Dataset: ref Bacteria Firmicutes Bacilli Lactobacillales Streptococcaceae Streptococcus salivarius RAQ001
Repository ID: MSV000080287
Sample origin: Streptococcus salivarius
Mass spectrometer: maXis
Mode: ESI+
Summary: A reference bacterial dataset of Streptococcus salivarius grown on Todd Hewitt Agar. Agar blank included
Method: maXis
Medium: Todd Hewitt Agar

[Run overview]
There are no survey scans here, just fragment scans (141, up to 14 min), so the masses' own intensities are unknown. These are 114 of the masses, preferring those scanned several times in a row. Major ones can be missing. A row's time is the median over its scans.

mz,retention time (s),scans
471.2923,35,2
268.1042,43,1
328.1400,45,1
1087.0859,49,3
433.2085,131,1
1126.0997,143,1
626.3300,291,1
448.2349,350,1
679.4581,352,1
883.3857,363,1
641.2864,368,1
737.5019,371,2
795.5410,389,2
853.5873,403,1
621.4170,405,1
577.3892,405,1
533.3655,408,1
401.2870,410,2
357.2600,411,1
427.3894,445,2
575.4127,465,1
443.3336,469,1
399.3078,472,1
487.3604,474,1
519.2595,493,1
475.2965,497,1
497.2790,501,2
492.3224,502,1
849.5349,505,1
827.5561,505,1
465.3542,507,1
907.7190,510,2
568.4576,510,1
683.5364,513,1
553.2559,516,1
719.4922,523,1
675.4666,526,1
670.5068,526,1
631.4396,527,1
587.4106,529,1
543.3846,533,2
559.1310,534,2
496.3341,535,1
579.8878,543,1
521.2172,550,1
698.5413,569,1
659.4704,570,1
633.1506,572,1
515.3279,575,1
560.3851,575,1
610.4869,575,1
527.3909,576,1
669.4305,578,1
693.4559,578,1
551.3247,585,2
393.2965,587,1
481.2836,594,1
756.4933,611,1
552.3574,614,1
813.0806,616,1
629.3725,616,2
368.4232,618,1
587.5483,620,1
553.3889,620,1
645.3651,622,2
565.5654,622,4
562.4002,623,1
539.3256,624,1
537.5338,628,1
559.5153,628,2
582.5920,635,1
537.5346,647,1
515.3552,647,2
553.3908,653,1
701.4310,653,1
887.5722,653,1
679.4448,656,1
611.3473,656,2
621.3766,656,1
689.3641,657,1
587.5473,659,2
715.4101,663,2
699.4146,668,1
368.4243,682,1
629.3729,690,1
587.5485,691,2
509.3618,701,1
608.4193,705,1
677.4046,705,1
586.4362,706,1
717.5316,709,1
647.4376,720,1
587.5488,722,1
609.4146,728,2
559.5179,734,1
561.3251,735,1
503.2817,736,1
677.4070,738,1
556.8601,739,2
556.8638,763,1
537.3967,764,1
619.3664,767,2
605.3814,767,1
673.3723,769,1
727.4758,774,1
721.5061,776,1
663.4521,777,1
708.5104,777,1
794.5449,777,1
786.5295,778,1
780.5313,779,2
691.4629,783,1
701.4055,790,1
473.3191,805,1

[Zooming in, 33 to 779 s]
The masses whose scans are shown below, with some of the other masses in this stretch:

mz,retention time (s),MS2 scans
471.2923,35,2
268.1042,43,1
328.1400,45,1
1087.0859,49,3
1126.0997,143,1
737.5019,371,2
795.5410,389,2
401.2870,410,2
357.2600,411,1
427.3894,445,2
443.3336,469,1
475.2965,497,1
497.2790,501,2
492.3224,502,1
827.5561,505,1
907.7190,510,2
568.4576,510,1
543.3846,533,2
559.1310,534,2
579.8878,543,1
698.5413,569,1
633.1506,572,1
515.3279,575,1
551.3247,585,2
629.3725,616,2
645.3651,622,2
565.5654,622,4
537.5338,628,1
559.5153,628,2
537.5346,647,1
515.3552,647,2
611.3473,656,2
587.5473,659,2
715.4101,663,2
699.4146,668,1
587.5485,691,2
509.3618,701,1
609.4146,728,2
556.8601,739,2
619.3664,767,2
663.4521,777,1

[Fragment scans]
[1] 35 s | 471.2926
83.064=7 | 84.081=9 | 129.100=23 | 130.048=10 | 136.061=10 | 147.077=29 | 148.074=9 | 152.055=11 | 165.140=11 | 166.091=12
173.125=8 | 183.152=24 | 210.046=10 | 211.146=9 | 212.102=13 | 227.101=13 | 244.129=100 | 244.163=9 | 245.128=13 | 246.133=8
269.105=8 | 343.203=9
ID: Tentative composition C21H39N6O6+. (p = 0.57).
Peaks: 84.081 = C5H10N+ | 147.077 = C5H11N2O3+ | 152.055 = C4H10NO5+ | 211.146 = C16H19+ | 244.129 = C10H18N3O4+ | 245.128 = C14H17N2O2+

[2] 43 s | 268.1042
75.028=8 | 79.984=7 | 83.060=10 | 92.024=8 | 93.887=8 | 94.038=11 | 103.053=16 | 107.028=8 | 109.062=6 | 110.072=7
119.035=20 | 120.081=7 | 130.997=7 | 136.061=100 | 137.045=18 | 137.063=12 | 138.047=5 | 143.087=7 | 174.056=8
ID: Likely Adenosine, Nc1ncnc2c1ncn2C1OC(CO)C(O)C1O (C10H13N5O4, [M+H]+). (p = 0.77).
Peaks: 83.060 = C4H7N2+ | 92.024 = C4H2N3+ | 94.038 = C4H4N3+ | 109.062 = C2H9N2O3+ | 110.072 = C5H8N3+ | 120.081 = C8H10N+ | 136.061 = C5H6N5+ protonated adenine | 137.045 = C5H5N4O+
Candidates for C10H13N5O4 [M+H]+, with the chance of each: Adenosine, Nc1ncnc2c1ncn2C1OC(CO)C(O)C1O: 0.77 | none of these: 0.23

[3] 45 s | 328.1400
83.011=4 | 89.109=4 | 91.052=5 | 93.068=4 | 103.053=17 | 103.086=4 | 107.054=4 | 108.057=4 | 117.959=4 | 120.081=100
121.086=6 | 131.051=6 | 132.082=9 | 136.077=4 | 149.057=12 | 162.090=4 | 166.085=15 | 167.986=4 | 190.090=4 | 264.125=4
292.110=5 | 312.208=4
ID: Tentative composition C15H22NO7+. (p = 0.59). Likely class: Carboxylic acids and derivatives.
Peaks: 83.011 = C4H3O2+ | 93.068 = C7H9+ | 103.053 = C8H7+ | 120.081 = C8H10N+ | 132.082 = C9H10N+ | 166.085 = C9H12NO2+ | 264.125 = C14H18NO4+

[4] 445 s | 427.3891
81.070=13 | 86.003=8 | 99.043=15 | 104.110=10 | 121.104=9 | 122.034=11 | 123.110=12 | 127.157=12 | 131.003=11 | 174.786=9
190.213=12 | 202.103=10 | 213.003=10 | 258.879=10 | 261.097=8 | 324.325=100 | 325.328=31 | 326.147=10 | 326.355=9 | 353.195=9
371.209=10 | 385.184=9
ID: Tentative composition C25H51N2O3+. (p = 0.58).
Peaks: 81.070 = C6H9+ | 99.043 = C5H7O2+ | 324.325 = C21H42NO+
Candidates for C25H50N2O3 [M+H]+, with the chance of each: carboxymethyl-dimethyl-[3-(octadecanoylamino)propyl]azanium, CCCCCCCCCCCCCCCCCC(=O)NCCC[N+](C)(C)CC(=O)[O-]: 0.38 | CC(C)CCCCCCCCCCCCCCC(=O)NCCC[N+](C)(C)CC(=O)[O-]: 0.05 | none of these: 0.57

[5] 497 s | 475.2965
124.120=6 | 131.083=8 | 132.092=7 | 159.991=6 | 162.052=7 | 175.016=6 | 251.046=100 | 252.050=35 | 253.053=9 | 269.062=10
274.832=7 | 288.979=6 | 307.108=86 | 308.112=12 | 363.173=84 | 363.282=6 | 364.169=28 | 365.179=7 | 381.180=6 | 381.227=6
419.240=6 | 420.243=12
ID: Ion C28H44O4P+, likely [M+H]+ of C28H43O4P; structure open. (p = 0.86). Likely class: Organic phosphoric acids and derivatives.
Peaks: 175.016 = C6H8O4P+ | 251.046 = C12H12O4P+ | 307.108 = C16H20O4P+ | 363.173 = C20H28O4P+

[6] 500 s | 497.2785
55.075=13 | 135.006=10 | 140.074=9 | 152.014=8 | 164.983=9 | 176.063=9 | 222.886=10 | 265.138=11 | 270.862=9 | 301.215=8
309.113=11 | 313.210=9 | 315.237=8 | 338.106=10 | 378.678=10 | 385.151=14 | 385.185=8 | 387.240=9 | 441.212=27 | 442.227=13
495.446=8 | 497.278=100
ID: Comes out with scan 5, and together they fit one molecule, C28H43O4P, as [M+H]+ there and [M+Na]+ here. That would make the ion C28H43NaO4P+.

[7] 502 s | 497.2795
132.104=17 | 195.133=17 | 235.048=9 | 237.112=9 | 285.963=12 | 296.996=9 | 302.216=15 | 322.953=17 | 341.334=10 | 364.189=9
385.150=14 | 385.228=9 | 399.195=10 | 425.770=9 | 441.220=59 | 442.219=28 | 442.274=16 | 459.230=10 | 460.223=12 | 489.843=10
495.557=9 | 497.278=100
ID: Appears at about the same time as scan 5, and the two masses fit one molecule, C28H43O4P, as [M+H]+ there and [M+Na]+ here. That would make the ion C28H43NaO4P+.

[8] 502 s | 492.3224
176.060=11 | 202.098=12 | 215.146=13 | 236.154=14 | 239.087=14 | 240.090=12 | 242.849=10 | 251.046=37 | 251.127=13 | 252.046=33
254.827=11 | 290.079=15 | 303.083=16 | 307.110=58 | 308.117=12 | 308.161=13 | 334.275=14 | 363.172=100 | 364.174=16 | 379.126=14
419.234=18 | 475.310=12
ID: Appears at about the same time as scan 5, and the two masses fit one molecule, C28H43O4P, as [M+H]+ there and [M+NH4]+ here. Going by this scan only: Tentative composition C30H42N3O3+. (p = 0.57).
Peaks: 202.098 = C11H12N3O+ | 239.087 = C19H11+ | 307.110 = C18H15N2O3+ | 334.275 = C21H36NO2+ | 363.172 = C22H23N2O3+ | 419.234 = C26H31N2O3+

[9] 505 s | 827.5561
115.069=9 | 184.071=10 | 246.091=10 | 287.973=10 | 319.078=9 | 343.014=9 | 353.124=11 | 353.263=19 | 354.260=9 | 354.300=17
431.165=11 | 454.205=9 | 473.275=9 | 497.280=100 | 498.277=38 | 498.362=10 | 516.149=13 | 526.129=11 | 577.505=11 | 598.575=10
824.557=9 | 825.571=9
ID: A weak lead: PC 36:6;O2, C44H76NO10P, [M+NH4]+. (p = 0.58).
Peaks: 354.300 = C21H40NO3+ | 497.280 = C25H42N2O6P+ | 598.575 = C37H76NO4+

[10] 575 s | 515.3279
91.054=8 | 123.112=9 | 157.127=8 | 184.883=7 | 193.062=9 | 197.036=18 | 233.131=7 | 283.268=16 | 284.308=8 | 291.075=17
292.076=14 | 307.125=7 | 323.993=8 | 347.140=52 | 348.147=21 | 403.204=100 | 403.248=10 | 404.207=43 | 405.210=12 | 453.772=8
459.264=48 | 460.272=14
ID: Ion C31H48O4P+, likely [M+H]+ of C31H47O4P; structure open. (p = 0.82).
Peaks: 91.054 = C7H7+ | 193.062 = C7H14O4P+ | 197.036 = C9H10O3P+ | 291.075 = C15H16O4P+ | 347.140 = C19H24O4P+ | 403.204 = C23H32O4P+ | 459.264 = C27H40O4P+
Candidates for C31H47O4P [M+H]+, with the chance of each: CC(=O)CP(=O)(Oc1ccc(C(C)(C)C)cc1C(C)(C)C)Oc1ccc(C(C)(C)C)cc1C(C)(C)C (in silico): 0.06 | CC(C)(C)c1cc2c(c(C(C)(C)C)c1)OP(=O)(O)Oc1c(cc(C(C)(C)C)cc1C(C)(C)C)CCC2: 0.06 | none of these: 0.88

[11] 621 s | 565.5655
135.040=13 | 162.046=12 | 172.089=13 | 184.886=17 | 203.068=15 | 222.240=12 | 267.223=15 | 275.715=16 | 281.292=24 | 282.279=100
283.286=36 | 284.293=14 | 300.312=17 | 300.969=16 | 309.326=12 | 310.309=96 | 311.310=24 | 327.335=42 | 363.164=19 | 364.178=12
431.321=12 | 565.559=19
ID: Tentative composition C36H73N2O2+. (p = 0.58).
Peaks: 282.279 = C18H36NO+ | 284.293 = C18H38NO+ | 309.326 = C20H41N2+ | 310.309 = C20H40NO+ | 327.335 = C20H43N2O+
Candidates for C36H72N2O2 [M+H]+, with the chance of each: N-[2-(hexadecanoylamino)ethyl]octadecanamide, CCCCCCCCCCCCCCCCCC(=O)NCCNC(=O)CCCCCCCCCCCCCCC: 0.21 | N-[4-(hexadecanoylamino)butyl]hexadecanamide, CCCCCCCCCCCCCCCC(=O)NCCCCNC(=O)CCCCCCCCCCCCCCC: 0.11 | none of these: 0.68

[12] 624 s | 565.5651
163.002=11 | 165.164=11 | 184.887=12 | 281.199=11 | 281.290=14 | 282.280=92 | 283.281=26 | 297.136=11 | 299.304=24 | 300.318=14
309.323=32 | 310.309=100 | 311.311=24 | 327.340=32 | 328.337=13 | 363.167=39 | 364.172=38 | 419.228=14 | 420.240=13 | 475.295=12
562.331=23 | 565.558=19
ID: Tentative composition C36H73N2O2+. Some main peaks are unassigned, so the spectrum may be mixed.

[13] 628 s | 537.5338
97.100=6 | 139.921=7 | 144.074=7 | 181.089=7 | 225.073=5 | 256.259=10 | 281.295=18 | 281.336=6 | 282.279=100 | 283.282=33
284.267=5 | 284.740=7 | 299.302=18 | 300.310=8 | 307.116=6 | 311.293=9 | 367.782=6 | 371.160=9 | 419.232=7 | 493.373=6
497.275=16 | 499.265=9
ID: Tentative composition C34H69N2O2+. (p = 0.58).
Peaks: 97.100 = C7H13+ | 281.295 = C18H37N2+ | 282.279 = C18H36NO+ | 311.293 = C20H39O2+
Candidates for C34H68N2O2 [M+H]+, with the chance of each: N-[2-(hexadecanoylamino)ethyl]hexadecanamide, CCCCCCCCCCCCCCCC(=O)NCCNC(=O)CCCCCCCCCCCCCCC: 0.31 | 2-hexyl-N-[2-(2-hexyldecanoylamino)ethyl]decanamide, CCCCCCCCC(CCCCCC)C(=O)NCCNC(=O)C(CCCCCC)CCCCCCCC: 0.03 | none of these: 0.66

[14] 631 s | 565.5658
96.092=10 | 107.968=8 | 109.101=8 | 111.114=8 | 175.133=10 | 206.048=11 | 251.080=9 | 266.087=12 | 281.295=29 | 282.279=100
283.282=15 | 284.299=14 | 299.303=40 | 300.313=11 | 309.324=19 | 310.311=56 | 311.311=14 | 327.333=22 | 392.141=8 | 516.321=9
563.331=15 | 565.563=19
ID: Tentative composition C36H73N2O2+. This spectrum alone may not be enough to confirm it. (p = 0.62).
Peaks: 109.101 = C8H13+ | 281.295 = C18H37N2+ | 282.279 = C18H36NO+ | 299.303 = C18H39N2O+ | 309.324 = C20H41N2+ | 310.311 = C20H40NO+ | 565.563 = C36H73N2O2+ (precursor)
Candidates for C36H72N2O2 [M+H]+, with the chance of each: N-[2-(hexadecanoylamino)ethyl]octadecanamide, CCCCCCCCCCCCCCCCCC(=O)NCCNC(=O)CCCCCCCCCCCCCCC: 0.08 | CCCCCCCCCCCCCCCC(=O)NCCN(CC)C(=O)CCCCCCCCCCCCCCC (in silico): 0.04 | none of these: 0.88

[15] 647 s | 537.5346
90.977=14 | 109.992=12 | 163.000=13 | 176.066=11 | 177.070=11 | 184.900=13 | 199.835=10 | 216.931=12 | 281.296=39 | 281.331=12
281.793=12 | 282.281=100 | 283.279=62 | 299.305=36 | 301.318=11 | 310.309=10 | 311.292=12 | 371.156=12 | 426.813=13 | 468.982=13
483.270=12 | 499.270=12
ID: Tentative composition C34H69N2O2+. This spectrum alone may not be enough to confirm it. Some main peaks are unassigned, so the spectrum may be mixed.

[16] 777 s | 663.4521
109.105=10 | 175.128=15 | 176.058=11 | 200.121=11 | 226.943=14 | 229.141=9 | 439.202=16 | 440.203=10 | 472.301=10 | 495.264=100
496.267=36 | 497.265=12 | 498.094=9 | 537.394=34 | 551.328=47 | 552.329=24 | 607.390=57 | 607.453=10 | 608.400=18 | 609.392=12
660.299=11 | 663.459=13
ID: [M+H]+ of C42H63O4P; best candidate, uncertain: Tris(2,4-di-tert-butylphenyl)phosphate, CC(C)(C)c1ccc(OP(=O)(Oc2ccc(C(C)(C)C)cc2C(C)(C)C)Oc2ccc(C(C)(C)C)cc2C(C)(C)C)c(C(C)(C)C)c1. (p = 0.52). Likely class: Organic phosphoric acids and derivatives.
Peaks: 439.202 = C26H32O4P+ | 495.264 = C30H40O4P+ | 551.328 = C34H48O4P+ | 607.390 = C38H56O4P+ | 663.459 = C42H64O4P+ (precursor)
Candidates for C42H63O4P [M+H]+, with the chance of each: Tris(2,4-di-tert-butylphenyl)phosphate, CC(C)(C)c1ccc(OP(=O)(Oc2ccc(C(C)(C)C)cc2C(C)(C)C)Oc2ccc(C(C)(C)C)cc2C(C)(C)C)c(C(C)(C)C)c1: 0.52 | tris(2,6-ditert-butylphenyl) phosphate, CC(C)(C)c1cccc(C(C)(C)C)c1OP(=O)(Oc1c(C(C)(C)C)cccc1C(C)(C)C)Oc1c(C(C)(C)C)cccc1C(C)(C)C: 0.10 | none of these: 0.38

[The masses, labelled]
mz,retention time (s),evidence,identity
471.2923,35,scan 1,tentatively C21H39N6O6+
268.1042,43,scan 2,"likely Adenosine, C10H13N5O4 [M+H]+"
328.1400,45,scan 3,tentatively C15H22NO7+
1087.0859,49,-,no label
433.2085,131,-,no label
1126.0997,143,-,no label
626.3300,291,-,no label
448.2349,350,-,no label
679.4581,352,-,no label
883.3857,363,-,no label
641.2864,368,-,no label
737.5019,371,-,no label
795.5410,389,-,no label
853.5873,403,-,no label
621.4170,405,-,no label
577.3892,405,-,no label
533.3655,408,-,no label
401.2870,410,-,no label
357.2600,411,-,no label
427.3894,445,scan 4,tentatively C25H51N2O3+
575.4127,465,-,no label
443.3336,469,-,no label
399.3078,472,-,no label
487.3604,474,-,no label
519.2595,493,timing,probably [M+2Na-H]+ of the molecule that gives 475.2965 (C28H43O4P)
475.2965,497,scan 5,probably C28H43O4P [M+H]+
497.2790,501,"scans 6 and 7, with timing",probably [M+Na]+ of the molecule that gives 475.2965 (C28H43O4P)
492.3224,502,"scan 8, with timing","tentatively C30H42N3O3+, though it may just be [M+NH4]+ of the molecule that gives 475.2965 (C28H43O4P)"
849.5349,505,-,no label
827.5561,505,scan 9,"tentatively PC 36:6;O2, C44H76NO10P [M+NH4]+"
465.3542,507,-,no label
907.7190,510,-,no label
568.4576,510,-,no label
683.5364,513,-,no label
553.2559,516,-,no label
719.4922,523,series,"probably a PEG-type polymer or detergent, in a series with steps of C2H4O"
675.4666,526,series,"probably a PEG-type polymer or detergent, in a series with steps of C2H4O"
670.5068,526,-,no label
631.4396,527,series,"probably a PEG-type polymer or detergent, in a series with steps of C2H4O"
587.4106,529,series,"probably a PEG-type polymer or detergent, in a series with steps of C2H4O"
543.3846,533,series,"probably a PEG-type polymer or detergent, in a series with steps of C2H4O"
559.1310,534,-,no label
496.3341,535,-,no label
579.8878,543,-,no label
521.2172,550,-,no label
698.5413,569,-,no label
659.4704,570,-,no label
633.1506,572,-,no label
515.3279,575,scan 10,probably C31H47O4P [M+H]+
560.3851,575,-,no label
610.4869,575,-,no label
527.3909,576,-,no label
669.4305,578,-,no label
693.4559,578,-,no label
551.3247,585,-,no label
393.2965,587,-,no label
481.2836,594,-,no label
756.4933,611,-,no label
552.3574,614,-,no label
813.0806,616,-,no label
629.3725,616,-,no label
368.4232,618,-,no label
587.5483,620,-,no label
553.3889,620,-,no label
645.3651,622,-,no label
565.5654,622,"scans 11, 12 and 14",tentatively C36H73N2O2+
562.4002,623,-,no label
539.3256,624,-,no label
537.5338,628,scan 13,tentatively C34H69N2O2+
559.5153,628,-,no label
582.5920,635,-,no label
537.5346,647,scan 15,tentatively C34H69N2O2+ (the spectrum may be mixed)
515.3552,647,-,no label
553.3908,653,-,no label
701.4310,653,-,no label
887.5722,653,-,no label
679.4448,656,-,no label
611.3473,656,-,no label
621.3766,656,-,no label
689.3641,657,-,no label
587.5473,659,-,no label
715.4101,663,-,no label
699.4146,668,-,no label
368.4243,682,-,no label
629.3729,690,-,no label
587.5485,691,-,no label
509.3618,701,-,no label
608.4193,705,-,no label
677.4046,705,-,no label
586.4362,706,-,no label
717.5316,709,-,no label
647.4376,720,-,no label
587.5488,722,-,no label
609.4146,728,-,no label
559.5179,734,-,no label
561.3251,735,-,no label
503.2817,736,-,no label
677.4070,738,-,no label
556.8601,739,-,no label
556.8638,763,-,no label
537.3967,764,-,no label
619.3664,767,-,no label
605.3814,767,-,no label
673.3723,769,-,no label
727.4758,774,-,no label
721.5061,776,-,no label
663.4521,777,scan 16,"tentatively Tris(2,4-di-tert-butylphenyl)phosphate, C42H63O4P [M+H]+, usually a lab contaminant"
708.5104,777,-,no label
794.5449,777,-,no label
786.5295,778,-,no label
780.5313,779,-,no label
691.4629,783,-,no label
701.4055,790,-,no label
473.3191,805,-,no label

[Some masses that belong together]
- At 497 s, 3 masses probably come from one molecule, C28H43O4P: 475.2965 [M+H]+, 497.2790 [M+Na]+ and 519.2595 [M+2Na-H]+.